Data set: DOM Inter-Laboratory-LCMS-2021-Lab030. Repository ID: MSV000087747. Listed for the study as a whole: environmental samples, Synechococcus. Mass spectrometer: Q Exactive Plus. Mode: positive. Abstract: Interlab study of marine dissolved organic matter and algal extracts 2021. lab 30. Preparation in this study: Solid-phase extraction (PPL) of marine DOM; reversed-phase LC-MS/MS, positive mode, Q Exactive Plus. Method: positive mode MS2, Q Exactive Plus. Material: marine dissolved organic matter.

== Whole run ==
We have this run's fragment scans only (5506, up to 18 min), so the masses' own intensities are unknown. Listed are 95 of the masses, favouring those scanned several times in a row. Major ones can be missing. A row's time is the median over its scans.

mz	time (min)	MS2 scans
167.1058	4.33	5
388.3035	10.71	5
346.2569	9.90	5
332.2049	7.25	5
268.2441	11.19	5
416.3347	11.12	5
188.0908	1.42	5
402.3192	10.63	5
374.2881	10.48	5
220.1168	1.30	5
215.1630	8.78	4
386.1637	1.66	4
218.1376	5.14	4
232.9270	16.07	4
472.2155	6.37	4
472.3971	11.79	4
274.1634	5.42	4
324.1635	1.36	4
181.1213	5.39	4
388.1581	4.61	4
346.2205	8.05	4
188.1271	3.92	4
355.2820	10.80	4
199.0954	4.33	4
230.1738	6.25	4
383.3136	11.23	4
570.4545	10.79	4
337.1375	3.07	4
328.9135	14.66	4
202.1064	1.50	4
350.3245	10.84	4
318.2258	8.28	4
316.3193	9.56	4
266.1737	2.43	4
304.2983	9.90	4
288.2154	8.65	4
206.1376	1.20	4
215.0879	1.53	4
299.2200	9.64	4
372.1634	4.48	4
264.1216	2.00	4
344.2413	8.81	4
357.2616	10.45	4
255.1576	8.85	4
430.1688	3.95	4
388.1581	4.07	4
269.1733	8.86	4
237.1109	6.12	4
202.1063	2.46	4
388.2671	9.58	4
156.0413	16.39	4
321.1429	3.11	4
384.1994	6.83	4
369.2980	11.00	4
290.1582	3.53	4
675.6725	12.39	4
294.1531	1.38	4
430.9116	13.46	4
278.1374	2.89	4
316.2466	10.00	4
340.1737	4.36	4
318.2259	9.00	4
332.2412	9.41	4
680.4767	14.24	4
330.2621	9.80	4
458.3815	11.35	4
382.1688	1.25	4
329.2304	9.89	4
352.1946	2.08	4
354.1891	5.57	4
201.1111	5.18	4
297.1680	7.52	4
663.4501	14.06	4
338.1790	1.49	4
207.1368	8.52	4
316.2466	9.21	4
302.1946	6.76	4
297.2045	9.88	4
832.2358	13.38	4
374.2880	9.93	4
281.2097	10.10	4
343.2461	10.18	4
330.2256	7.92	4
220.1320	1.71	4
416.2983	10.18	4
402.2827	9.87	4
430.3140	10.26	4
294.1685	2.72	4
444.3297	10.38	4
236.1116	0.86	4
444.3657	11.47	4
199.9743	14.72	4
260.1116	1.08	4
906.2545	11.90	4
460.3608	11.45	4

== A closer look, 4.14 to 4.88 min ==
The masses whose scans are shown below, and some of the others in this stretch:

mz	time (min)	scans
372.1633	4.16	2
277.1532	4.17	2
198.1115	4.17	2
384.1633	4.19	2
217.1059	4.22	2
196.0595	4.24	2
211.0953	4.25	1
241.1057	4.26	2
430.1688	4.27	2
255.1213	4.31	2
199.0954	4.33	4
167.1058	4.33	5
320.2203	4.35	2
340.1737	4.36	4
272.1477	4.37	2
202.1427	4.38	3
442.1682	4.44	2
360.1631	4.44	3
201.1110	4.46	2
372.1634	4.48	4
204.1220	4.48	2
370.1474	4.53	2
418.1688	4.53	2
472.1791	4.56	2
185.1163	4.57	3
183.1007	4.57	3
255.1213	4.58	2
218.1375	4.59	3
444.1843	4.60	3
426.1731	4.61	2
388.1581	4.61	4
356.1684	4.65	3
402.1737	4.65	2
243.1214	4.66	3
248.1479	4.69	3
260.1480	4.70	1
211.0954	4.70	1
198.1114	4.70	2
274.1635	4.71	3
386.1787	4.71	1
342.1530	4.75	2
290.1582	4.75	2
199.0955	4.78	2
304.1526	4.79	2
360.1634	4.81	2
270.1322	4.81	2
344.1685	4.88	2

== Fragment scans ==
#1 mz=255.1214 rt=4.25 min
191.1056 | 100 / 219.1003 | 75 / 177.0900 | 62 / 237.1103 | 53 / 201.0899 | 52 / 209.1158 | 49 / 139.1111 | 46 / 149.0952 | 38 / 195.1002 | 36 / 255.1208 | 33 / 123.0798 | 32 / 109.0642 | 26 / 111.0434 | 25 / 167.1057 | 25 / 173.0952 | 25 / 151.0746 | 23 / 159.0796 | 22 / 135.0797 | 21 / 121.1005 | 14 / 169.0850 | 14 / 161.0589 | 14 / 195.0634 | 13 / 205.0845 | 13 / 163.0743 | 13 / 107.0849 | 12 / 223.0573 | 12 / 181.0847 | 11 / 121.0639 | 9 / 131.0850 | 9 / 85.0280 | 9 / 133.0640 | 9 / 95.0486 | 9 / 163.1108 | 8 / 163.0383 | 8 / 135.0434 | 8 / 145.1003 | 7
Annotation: C13H19O5+; most likely C13H18O5 as [M+H]+. No structure assigned. Confidence 0.91.
Annotated peaks:
  85.0280: C4H5O2+
  95.0486: C6H7O+
  107.0849: C8H11+
  109.0642: C7H9O+
  111.0434: C6H7O2+
  121.0639: C8H9O+
  121.1005: C9H13+
  123.0798: C8H11O+
  131.0850: C10H11+
  133.0640: C9H9O+
  135.0434: C8H7O2+
  135.0797: C9H11O+
  139.1111: C9H15O+
  145.1003: C11H13+
  149.0952: C10H13O+
  151.0746: C9H11O2+
  159.0796: C11H11O+
  161.0589: C10H9O2+
  163.0743: C10H11O2+ loss of C3H8O3
  163.1108: C11H15O+ loss of C2H4O4
  167.1057: C10H15O2+ loss of C3H4O3
  169.0850: C9H13O3+ loss of C4H6O2
  173.0952: C12H13O+
  177.0900: C11H13O2+ loss of C2H6O3
  181.0847: C10H13O3+ loss of C3H6O2
  191.1056: C12H15O2+ loss of CH2O2 + H2O
  195.0634: C10H11O4+ loss of C3H8O
  195.1002: C11H15O3+ loss of C2H4O2
  201.0899: C13H13O2+ loss of 3 H2O
  205.0845: C12H13O3+
  209.1158: C12H17O3+ loss of CH2O2
  219.1003: C13H15O3+ loss of 2 H2O
  237.1103: C13H17O4+ loss of H2O
  255.1208: precursor

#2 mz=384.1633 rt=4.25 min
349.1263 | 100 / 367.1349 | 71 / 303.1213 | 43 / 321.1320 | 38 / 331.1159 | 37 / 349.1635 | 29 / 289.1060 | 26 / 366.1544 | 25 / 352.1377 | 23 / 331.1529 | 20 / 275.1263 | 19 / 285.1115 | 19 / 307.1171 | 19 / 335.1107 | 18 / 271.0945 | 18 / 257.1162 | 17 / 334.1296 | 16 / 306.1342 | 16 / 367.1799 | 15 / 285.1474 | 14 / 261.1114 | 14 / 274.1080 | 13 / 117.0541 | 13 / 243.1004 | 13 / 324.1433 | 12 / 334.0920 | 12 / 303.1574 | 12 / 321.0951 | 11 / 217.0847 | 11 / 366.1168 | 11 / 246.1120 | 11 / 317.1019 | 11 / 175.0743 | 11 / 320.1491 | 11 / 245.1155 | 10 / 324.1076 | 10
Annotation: Ion formula C18H26NO8+; adduct and structure open. Confidence 1.00.
Annotated peaks:
  117.0541: C5H9O3+
  175.0743: C11H11O2+
  217.0847: C13H13O3+
  243.1004: C15H15O3+
  245.1155: C15H17O3+
  246.1120: C14H16NO3+
  257.1162: C16H17O3+
  261.1114: C15H17O4+
  271.0945: C16H15O4+
  275.1263: C16H19O4+
  285.1115: C17H17O4+
  289.1060: C16H17O5+
  303.1213: C17H19O5+
  321.0951: C16H17O7+
  321.1320: C17H21O6+ loss of CH5NO2
  324.1433: C16H22NO6+ loss of C2H4O2
  331.1159: C18H19O6+ loss of 2 H2O + NH3
  335.1107: C17H19O7+
  349.1263: C18H21O7+ loss of H2O + NH3
  352.1377: C17H22NO7+ loss of CH4O

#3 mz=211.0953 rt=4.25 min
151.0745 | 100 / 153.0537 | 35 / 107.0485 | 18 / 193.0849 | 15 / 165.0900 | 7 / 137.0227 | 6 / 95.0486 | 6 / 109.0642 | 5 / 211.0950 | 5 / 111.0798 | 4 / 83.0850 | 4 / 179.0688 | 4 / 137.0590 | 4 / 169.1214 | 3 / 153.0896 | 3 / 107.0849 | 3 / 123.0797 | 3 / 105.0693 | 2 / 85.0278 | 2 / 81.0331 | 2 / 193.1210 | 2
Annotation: Ion formula C11H15O4+; adduct and structure open. Confidence 1.00.
Annotated peaks:
  83.0850: C6H11+
  95.0486: C6H7O+
  107.0485: C7H7O+
  109.0642: C7H9O+
  111.0798: C7H11O+
  137.0227: C7H5O3+ loss of C4H10O
  151.0745: C9H11O2+ loss of C2H4O2
  153.0537: C8H9O3+ loss of C3H6O
  165.0900: C10H13O2+ loss of CH2O2
  179.0688: C10H11O3+ loss of CH4O
  193.0849: C11H13O3+ loss of H2O
  211.0950: precursor

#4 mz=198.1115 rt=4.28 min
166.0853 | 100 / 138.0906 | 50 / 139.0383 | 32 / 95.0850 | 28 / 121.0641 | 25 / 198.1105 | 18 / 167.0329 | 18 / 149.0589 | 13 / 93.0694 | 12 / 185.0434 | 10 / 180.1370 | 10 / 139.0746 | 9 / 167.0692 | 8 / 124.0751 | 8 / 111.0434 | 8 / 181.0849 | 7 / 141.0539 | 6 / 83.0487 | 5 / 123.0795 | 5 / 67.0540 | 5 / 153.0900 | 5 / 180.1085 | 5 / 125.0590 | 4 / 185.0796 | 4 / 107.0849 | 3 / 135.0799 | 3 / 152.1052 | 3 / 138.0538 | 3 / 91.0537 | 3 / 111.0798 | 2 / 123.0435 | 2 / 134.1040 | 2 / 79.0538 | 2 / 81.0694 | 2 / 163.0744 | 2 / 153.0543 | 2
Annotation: Ion formula C10H16NO3+; adduct and structure open. Confidence 1.00.
Annotated peaks:
  67.0540: C5H7+
  83.0487: C5H7O+
  93.0694: C7H9+
  95.0850: C7H11+
  111.0434: C6H7O2+ loss of C4H9NO
  121.0641: C8H9O+ loss of C2H7NO2
  123.0795: C8H11O+ loss of C2H5NO2
  124.0751: C7H10NO+ loss of C3H6O2
  138.0906: C8H12NO+ loss of C2H4O2
  139.0383: C7H7O3+ loss of C3H9N
  139.0746: C8H11O2+ loss of C2H5NO
  141.0539: C7H9O3+ loss of C3H7N
  149.0589: C9H9O2+
  153.0900: C9H13O2+ loss of CH3NO
  166.0853: C9H12NO2+ loss of CH4O
  167.0692: C9H11O3+ loss of CH5N
  181.0849: C10H13O3+ loss of NH3
  198.1105: precursor

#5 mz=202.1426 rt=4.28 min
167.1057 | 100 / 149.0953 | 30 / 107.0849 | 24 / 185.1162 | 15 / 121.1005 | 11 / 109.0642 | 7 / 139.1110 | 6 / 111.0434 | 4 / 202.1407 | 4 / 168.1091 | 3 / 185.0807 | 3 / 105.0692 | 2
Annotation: C10H20NO3+; most likely C10H16O3 as [M+NH4]+. No structure assigned. Confidence 0.99. Class: Lactones.
Possible structures for C10H16O3 [M+NH4]+ (probability):
  CC(=O)CCCCC1CCC(=O)O1 (in silico), p=0.17
  CC(=O)CCC1CC(=O)OC1(C)C, p=0.03
  6,6-dimethyl-5-(2-oxopropyl)oxan-2-one, CC(=O)CC1CCC(=O)OC1(C)C, p=0.03
  not listed, p=0.77
Annotated peaks:
  107.0849: C8H11+
  109.0642: C7H9O+
  111.0434: C6H7O2+
  121.1005: C9H13+
  139.1110: C9H15O+ loss of CH5NO2
  149.0953: C10H13O+ loss of 2 H2O + NH3
  167.1057: C10H15O2+ loss of H2O + NH3
  185.1162: C10H17O3+ loss of NH3
  202.1407: precursor

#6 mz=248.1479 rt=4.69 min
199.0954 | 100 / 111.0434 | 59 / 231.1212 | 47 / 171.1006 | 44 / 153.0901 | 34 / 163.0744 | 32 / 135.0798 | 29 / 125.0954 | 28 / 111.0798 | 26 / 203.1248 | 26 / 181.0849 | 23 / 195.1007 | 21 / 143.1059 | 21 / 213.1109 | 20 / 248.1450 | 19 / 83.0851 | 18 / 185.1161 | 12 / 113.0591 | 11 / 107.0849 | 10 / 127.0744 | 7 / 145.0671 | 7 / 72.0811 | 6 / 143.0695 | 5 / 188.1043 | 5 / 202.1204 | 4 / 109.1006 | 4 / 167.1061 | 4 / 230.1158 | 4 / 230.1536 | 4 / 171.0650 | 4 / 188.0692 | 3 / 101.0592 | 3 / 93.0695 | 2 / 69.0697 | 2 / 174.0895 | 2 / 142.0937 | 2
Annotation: Ion formula C11H22NO5+; adduct and structure open. Confidence 1.00.
Annotated peaks:
  83.0851: C6H11+
  107.0849: C8H11+
  109.1006: C8H13+
  111.0434: C6H7O2+
  111.0798: C7H11O+
  113.0591: C6H9O2+
  125.0954: C8H13O+
  127.0744: C7H11O2+
  135.0798: C9H11O+
  143.0695: C7H11O3+
  143.1059: C8H15O2+
  153.0901: C9H13O2+
  163.0744: C10H11O2+
  167.1061: C10H15O2+
  171.1006: C9H15O3+ loss of C2H7NO2
  181.0849: C10H13O3+
  185.1161: C10H17O3+ loss of CH5NO2
  195.1007: C11H15O3+ loss of 2 H2O + NH3
  199.0954: C10H15O4+
  213.1109: C11H17O4+ loss of H2O + NH3
  231.1212: C11H19O5+ loss of NH3
  248.1450: precursor

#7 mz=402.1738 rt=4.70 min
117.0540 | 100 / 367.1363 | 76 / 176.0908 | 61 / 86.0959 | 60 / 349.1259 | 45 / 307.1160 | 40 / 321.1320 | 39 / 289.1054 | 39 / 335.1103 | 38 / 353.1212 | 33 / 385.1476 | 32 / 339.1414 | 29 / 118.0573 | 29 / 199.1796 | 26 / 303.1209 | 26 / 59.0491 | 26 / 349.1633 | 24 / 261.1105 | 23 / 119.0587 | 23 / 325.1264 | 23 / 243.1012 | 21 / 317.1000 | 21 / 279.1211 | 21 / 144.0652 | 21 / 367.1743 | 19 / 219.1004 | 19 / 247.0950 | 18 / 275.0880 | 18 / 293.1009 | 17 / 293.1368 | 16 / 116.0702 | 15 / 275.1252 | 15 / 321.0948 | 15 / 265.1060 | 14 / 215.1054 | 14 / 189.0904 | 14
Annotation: Ion formula C18H28NO9+; adduct and structure open. Confidence 1.00.
Annotated peaks:
  59.0491: C3H7O+
  117.0540: C5H9O3+
  176.0908: C7H14NO4+
  189.0904: C12H13O2+
  215.1054: C14H15O2+
  219.1004: C13H15O3+
  261.1105: C15H17O4+
  265.1060: C14H17O5+
  279.1211: C15H19O5+
  289.1054: C16H17O5+
  293.1009: C15H17O6+
  293.1368: C16H21O5+
  303.1209: C17H19O5+
  307.1160: C16H19O6+
  317.1000: C17H17O6+
  321.0948: C16H17O7+
  321.1320: C17H21O6+
  325.1264: C16H21O7+ loss of C2H7NO2
  335.1103: C17H19O7+
  339.1414: C17H23O7+ loss of CH5NO2
  349.1259: C18H21O7+ loss of 2 H2O + NH3
  353.1212: C17H21O8+
  367.1363: C18H23O8+ loss of H2O + NH3
  385.1476: C18H25O9+ loss of NH3

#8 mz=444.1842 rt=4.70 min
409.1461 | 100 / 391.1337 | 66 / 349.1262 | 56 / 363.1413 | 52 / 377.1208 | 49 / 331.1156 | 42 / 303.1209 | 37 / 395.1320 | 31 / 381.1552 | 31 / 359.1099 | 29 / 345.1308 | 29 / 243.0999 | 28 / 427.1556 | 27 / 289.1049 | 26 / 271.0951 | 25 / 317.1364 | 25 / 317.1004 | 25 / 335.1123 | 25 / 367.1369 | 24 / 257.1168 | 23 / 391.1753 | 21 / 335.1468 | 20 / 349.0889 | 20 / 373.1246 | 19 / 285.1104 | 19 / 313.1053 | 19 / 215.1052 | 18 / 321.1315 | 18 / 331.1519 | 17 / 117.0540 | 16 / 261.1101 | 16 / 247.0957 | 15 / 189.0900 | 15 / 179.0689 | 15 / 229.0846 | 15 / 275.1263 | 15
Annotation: C20H30NO10+; most likely C20H26O10 as [M+NH4]+. No structure assigned. Confidence 0.95.
Annotated peaks:
  117.0540: C5H9O3+
  179.0689: C10H11O3+
  189.0900: C12H13O2+
  215.1052: C14H15O2+
  229.0846: C14H13O3+
  243.0999: C15H15O3+
  247.0957: C14H15O4+
  261.1101: C15H17O4+
  275.1263: C16H19O4+
  285.1104: C17H17O4+
  303.1209: C17H19O5+
  313.1053: C18H17O5+
  317.1004: C17H17O6+
  317.1364: C18H21O5+
  321.1315: C17H21O6+
  331.1156: C18H19O6+
  331.1519: C19H23O5+
  335.1468: C18H23O6+
  345.1308: C19H21O6+
  349.0889: C17H17O8+
  349.1262: C18H21O7+
  359.1099: C19H19O7+
  363.1413: C19H23O7+
  367.1369: C18H23O8+ loss of C2H7NO2
  377.1208: C19H21O8+
  395.1320: C19H23O9+
  409.1461: C20H25O9+ loss of H2O + NH3

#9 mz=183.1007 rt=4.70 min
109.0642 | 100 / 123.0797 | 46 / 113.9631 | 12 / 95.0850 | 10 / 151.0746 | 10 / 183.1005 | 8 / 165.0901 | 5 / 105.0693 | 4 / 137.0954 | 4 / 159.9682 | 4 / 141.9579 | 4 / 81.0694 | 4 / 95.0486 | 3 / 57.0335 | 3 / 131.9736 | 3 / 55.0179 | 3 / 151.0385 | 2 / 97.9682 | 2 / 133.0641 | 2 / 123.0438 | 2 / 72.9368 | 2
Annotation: Ion formula C10H15O3+; adduct and structure open. Confidence 1.00.
Annotated peaks:
  95.0850: C7H11+ loss of C3H4O3
  109.0642: C7H9O+ loss of C3H6O2
  123.0797: C8H11O+ loss of C2H4O2
  151.0746: C9H11O2+ loss of CH4O
  165.0901: C10H13O2+ loss of H2O
  183.1005: precursor

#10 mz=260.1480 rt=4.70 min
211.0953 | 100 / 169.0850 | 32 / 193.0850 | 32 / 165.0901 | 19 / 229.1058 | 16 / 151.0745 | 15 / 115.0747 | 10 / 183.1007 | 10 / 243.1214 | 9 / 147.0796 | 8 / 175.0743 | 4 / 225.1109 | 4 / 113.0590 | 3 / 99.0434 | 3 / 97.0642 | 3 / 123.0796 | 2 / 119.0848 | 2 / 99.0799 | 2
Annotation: Ion formula C12H22NO5+; adduct and structure open. Confidence 1.00.
Annotated peaks:
  115.0747: C6H11O2+
  147.0796: C10H11O+
  151.0745: C9H11O2+
  165.0901: C10H13O2+
  169.0850: C9H13O3+ loss of C3H9NO2
  175.0743: C11H11O2+
  183.1007: C10H15O3+ loss of C2H7NO2
  193.0850: C11H13O3+
  211.0953: C11H15O4+
  229.1058: C11H17O5+ loss of CH5N
  243.1214: C12H19O5+ loss of NH3

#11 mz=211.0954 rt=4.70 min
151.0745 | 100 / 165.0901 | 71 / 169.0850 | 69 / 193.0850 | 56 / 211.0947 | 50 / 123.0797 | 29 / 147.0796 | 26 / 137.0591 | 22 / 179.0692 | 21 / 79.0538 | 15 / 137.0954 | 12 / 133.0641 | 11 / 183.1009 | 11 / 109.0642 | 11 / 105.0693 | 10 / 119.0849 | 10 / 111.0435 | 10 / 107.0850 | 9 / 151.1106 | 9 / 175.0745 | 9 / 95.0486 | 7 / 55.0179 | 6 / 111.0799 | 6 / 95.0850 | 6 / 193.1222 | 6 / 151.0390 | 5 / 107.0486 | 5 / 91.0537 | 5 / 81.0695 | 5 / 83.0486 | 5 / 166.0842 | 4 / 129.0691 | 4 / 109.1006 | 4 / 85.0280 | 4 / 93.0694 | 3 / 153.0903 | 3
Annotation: Ion formula C11H15O4+; adduct and structure open. Confidence 1.00.
Annotated peaks:
  55.0179: C3H3O+
  79.0538: C6H7+
  81.0695: C6H9+
  83.0486: C5H7O+
  91.0537: C7H7+
  95.0486: C6H7O+
  95.0850: C7H11+
  105.0693: C8H9+
  107.0486: C7H7O+
  107.0850: C8H11+
  109.0642: C7H9O+
  111.0435: C6H7O2+
  111.0799: C7H11O+
  119.0849: C9H11+ loss of C2H4O4
  123.0797: C8H11O+ loss of C3H4O3
  133.0641: C9H9O+ loss of C2H6O3
  137.0591: C8H9O2+ loss of C3H6O2
  137.0954: C9H13O+ loss of C2H2O3
  147.0796: C10H11O+ loss of CH2O2 + H2O
  151.0390: C8H7O3+ loss of C3H8O
  151.0745: C9H11O2+ loss of C2H4O2
  165.0901: C10H13O2+ loss of CH2O2
  169.0850: C9H13O3+ loss of C2H2O
  175.0745: C11H11O2+ loss of 2 H2O
  179.0692: C10H11O3+ loss of CH4O
  183.1009: C10H15O3+ loss of CO
  193.0850: C11H13O3+ loss of H2O
  211.0947: precursor

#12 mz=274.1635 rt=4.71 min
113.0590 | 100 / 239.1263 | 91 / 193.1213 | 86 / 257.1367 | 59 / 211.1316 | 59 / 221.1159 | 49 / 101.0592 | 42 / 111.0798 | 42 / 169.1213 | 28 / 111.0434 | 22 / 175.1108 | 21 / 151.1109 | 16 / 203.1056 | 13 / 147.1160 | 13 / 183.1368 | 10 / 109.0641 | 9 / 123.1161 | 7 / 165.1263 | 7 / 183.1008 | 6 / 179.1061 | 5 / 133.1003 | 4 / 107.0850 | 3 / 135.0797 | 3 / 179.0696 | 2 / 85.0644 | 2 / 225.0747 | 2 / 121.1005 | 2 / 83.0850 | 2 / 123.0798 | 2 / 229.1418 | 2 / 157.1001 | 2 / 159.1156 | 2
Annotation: Ion formula C13H24NO5+; adduct and structure open. Confidence 1.00.
Annotated peaks:
  101.0592: C5H9O2+
  109.0641: C7H9O+
  111.0434: C6H7O2+
  111.0798: C7H11O+
  113.0590: C6H9O2+
  123.1161: C9H15+
  147.1160: C11H15+
  151.1109: C10H15O+
  165.1263: C11H17O+
  169.1213: C10H17O2+
  175.1108: C12H15O+
  179.1061: C11H15O2+
  183.1008: C10H15O3+ loss of C3H9NO2
  183.1368: C11H19O2+ loss of C2H5NO3
  193.1213: C12H17O2+
  203.1056: C13H15O2+
  211.1316: C12H19O3+ loss of CH5NO2
  221.1159: C13H17O3+ loss of 2 H2O + NH3
  239.1263: C13H19O4+ loss of H2O + NH3
  257.1367: C13H21O5+ loss of NH3

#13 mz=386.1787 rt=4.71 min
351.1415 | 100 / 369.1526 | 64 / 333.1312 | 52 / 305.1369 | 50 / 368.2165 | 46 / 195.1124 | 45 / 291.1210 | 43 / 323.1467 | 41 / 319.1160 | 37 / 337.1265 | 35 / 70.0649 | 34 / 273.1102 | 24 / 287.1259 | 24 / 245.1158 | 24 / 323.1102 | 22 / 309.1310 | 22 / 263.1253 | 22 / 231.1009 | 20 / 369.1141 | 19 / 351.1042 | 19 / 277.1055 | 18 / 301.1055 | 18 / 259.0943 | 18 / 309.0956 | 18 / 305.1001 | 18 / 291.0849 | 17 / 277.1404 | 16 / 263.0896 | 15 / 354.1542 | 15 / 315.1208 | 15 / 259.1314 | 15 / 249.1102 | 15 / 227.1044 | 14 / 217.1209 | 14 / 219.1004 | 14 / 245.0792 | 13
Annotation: Ion formula C18H28NO8+; adduct and structure open. Confidence 1.00.
Annotated peaks:
  217.1209: C14H17O2+
  219.1004: C13H15O3+
  227.1044: C15H15O2+
  245.1158: C15H17O3+
  249.1102: C14H17O4+
  259.0943: C15H15O4+
  259.1314: C16H19O3+
  263.1253: C15H19O4+
  273.1102: C16H17O4+
  277.1055: C15H17O5+
  287.1259: C17H19O4+
  291.0849: C15H15O6+
  291.1210: C16H19O5+
  301.1055: C17H17O5+
  305.1001: C16H17O6+
  305.1369: C17H21O5+
  309.0956: C15H17O7+
  309.1310: C16H21O6+ loss of C2H7NO2
  315.1208: C18H19O5+
  319.1160: C17H19O6+
  323.1102: C16H19O7+
  323.1467: C17H23O6+ loss of CH5NO2
  333.1312: C18H21O6+ loss of 2 H2O + NH3
  337.1265: C17H21O7+
  351.1415: C18H23O7+ loss of H2O + NH3
  369.1526: C18H25O8+ loss of NH3

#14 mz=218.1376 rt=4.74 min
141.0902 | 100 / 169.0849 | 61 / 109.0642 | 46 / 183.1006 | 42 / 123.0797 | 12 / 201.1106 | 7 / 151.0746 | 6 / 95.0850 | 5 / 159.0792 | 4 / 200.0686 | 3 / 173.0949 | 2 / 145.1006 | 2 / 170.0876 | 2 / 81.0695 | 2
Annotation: Ion formula C10H20NO4+; adduct and structure open. Confidence 1.00.
Annotated peaks:
  95.0850: C7H11+
  109.0642: C7H9O+
  123.0797: C8H11O+
  141.0902: C8H13O2+ loss of C2H7NO2
  151.0746: C9H11O2+
  169.0849: C9H13O3+
  183.1006: C10H15O3+ loss of H2O + NH3
  201.1106: C10H17O4+ loss of NH3

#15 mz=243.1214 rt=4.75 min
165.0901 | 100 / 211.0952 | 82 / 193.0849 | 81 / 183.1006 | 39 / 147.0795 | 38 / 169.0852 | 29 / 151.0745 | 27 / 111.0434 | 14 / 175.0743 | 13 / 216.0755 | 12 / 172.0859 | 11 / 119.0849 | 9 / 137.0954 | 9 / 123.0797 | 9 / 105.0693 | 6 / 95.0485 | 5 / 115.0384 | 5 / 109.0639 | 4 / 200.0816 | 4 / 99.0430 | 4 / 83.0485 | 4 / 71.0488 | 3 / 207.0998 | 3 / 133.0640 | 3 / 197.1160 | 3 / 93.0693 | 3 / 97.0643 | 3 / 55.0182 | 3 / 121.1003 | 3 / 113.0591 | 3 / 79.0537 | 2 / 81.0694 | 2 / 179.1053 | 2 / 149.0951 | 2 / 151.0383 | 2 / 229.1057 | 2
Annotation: C12H19O5+; most likely C12H18O5 as [M+H]+. No structure assigned. Confidence 0.97.
Annotated peaks:
  95.0485: C6H7O+
  105.0693: C8H9+
  109.0639: C7H9O+
  111.0434: C6H7O2+
  115.0384: C5H7O3+
  119.0849: C9H11+
  123.0797: C8H11O+
  137.0954: C9H13O+
  147.0795: C10H11O+
  151.0745: C9H11O2+ loss of C3H8O3
  165.0901: C10H13O2+ loss of C2H6O3
  169.0852: C9H13O3+ loss of C3H6O2
  175.0743: C11H11O2+
  183.1006: C10H15O3+ loss of C2H4O2
  193.0849: C11H13O3+
  211.0952: C11H15O4+ loss of CH4O

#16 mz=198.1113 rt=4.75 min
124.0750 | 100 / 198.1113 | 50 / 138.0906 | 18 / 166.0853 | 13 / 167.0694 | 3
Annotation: Ion formula C10H16NO3+; adduct and structure open. Confidence 1.00.
Annotated peaks:
  124.0750: C7H10NO+ loss of C3H6O2
  138.0906: C8H12NO+ loss of C2H4O2
  166.0853: C9H12NO2+ loss of CH4O
  198.1113: precursor

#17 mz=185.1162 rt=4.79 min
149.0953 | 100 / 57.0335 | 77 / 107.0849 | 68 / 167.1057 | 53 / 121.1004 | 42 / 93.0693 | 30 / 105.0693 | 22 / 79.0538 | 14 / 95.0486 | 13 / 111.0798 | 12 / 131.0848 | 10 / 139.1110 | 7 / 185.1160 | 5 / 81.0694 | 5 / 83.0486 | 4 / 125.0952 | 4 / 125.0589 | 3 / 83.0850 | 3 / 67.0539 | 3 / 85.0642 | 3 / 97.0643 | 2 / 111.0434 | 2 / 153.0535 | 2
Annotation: Ion formula C10H17O3+; adduct and structure open. Confidence 0.99.
Annotated peaks:
  57.0335: C3H5O+
  79.0538: C6H7+
  81.0694: C6H9+
  93.0693: C7H9+ loss of C3H8O3
  95.0486: C6H7O+ loss of C4H10O2
  105.0693: C8H9+
  107.0849: C8H11+ loss of C2H6O3
  111.0798: C7H11O+ loss of C3H6O2
  121.1004: C9H13+ loss of CH2O2 + H2O
  131.0848: C10H11+ loss of 3 H2O
  139.1110: C9H15O+ loss of CH2O2
  149.0953: C10H13O+ loss of 2 H2O
  167.1057: C10H15O2+ loss of H2O
  185.1160: precursor

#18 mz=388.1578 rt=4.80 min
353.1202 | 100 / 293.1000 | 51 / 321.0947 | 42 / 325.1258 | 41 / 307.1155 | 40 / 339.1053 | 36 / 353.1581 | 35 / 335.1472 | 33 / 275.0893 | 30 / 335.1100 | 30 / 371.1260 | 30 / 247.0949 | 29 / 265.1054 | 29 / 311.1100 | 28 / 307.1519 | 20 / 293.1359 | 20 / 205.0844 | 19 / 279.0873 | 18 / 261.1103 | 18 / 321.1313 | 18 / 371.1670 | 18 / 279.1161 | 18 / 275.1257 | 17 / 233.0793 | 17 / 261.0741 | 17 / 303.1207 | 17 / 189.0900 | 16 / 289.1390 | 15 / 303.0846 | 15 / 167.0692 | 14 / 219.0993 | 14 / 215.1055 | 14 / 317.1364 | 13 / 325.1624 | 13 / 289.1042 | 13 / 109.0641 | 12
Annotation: C17H26NO9+; most likely C17H22O9 as [M+NH4]+. No structure assigned. Confidence 0.98. Class: Prenol lipids.
Annotated peaks:
  109.0641: C7H9O+
  167.0692: C9H11O3+
  189.0900: C12H13O2+
  205.0844: C12H13O3+
  215.1055: C14H15O2+
  247.0949: C14H15O4+
  261.0741: C14H13O5+
  261.1103: C15H17O4+
  265.1054: C14H17O5+
  275.0893: C15H15O5+
  275.1257: C16H19O4+
  293.1000: C15H17O6+
  293.1359: C16H21O5+ loss of CH5NO4
  303.0846: C16H15O6+
  307.1155: C16H19O6+
  311.1100: C15H19O7+ loss of C2H7NO2
  321.0947: C16H17O7+
  325.1258: C16H21O7+ loss of CH5NO2
  335.1100: C17H19O7+ loss of 2 H2O + NH3
  339.1053: C16H19O8+
  353.1202: C17H21O8+ loss of H2O + NH3

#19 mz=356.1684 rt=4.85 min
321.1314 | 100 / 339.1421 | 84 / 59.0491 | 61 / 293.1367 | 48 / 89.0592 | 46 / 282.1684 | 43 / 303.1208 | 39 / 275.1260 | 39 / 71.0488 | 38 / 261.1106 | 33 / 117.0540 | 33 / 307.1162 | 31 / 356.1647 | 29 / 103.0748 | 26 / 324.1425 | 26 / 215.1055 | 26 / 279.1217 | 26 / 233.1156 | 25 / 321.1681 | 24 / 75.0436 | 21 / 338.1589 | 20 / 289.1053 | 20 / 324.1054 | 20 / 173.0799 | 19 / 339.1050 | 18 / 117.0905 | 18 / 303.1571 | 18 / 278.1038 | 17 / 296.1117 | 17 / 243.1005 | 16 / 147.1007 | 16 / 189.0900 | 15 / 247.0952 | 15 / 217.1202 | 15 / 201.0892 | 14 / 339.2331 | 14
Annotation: Ion formula C17H26NO7+; adduct and structure open. Confidence 1.00.
Annotated peaks:
  59.0491: C3H7O+
  71.0488: C4H7O+
  75.0436: C3H7O2+
  89.0592: C4H9O2+
  103.0748: C5H11O2+
  117.0540: C5H9O3+
  117.0905: C6H13O2+
  147.1007: C7H15O3+
  173.0799: C8H13O4+
  189.0900: C12H13O2+
  215.1055: C14H15O2+
  217.1202: C14H17O2+
  233.1156: C14H17O3+
  243.1005: C15H15O3+
  247.0952: C14H15O4+
  261.1106: C15H17O4+
  275.1260: C16H19O4+
  279.1217: C15H19O5+ loss of C2H7NO2
  282.1684: C15H24NO4+ loss of C2H2O3
  289.1053: C16H17O5+
  293.1367: C16H21O5+ loss of CH5NO2
  296.1117: C14H18NO6+ loss of C3H8O
  303.1208: C17H19O5+ loss of 2 H2O + NH3
  307.1162: C16H19O6+
  321.1314: C17H21O6+ loss of H2O + NH3
  324.1425: C16H22NO6+ loss of CH4O
  338.1589: C17H24NO6+ loss of H2O
  339.1421: C17H23O7+ loss of NH3
  356.1647: precursor

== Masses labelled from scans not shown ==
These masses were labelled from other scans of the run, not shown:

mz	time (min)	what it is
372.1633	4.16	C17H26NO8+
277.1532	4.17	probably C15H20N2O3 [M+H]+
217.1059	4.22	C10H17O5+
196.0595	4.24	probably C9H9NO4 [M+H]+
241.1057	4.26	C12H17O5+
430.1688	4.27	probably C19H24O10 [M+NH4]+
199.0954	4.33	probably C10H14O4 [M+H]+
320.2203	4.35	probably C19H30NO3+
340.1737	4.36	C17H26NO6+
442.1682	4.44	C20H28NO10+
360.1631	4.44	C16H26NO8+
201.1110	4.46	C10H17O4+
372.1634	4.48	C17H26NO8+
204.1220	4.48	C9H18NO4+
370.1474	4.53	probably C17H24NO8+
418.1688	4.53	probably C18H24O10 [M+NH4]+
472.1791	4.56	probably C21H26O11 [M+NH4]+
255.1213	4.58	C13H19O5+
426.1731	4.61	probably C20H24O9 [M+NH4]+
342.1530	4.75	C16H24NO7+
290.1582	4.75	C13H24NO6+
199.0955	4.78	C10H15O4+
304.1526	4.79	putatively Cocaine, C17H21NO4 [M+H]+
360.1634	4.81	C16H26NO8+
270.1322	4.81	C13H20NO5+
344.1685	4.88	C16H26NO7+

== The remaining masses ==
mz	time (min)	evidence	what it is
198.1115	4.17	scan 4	C10H16NO3+
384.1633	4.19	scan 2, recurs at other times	C18H26NO8+ (perhaps background, or a peak's tail)
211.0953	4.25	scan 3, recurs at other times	C11H15O4+ (perhaps background, or a peak's tail)
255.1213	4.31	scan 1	probably C13H18O5 [M+H]+
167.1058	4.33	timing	probably [M+H-H2O]+ of the molecule that gives 202.1427 (C10H16O3)
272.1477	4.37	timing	probably [M+NH4]+ of the molecule that gives 255.1213 (C13H18O5)
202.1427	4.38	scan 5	probably C10H16O3 [M+NH4]+
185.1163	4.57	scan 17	C10H17O3+
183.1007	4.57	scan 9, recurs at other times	C10H15O3+ (perhaps background, or a peak's tail)
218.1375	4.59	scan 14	C10H20NO4+
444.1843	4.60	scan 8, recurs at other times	probably C20H26O10 [M+NH4]+ (perhaps background, or a peak's tail)
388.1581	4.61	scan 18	probably C17H22O9 [M+NH4]+
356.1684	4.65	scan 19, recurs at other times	C17H26NO7+ (perhaps background, or a peak's tail)
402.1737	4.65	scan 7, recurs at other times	C18H28NO9+ (perhaps background, or a peak's tail)
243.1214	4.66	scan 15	probably C12H18O5 [M+H]+
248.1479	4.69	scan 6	C11H22NO5+
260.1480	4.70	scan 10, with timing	probably [M+NH4]+ of the molecule that gives 243.1214 (C12H18O5)
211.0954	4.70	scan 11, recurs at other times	C11H15O4+ (perhaps background, or a peak's tail)
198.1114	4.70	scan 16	C10H16NO3+
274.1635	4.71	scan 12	C13H24NO5+
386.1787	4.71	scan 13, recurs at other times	C18H28NO8+ (perhaps background, or a peak's tail)

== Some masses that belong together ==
- At 4.31 min, 2 masses probably come from one molecule, C13H18O5: 255.1213 [M+H]+ and 272.1477 [M+NH4]+.
- At 4.38 min, 2 masses probably come from one molecule, C10H16O3: 202.1427 [M+NH4]+ and 167.1058 [M+H-H2O]+.
- At 4.66 min, 2 masses probably come from one molecule, C12H18O5: 243.1214 [M+H]+ and 260.1480 [M+NH4]+.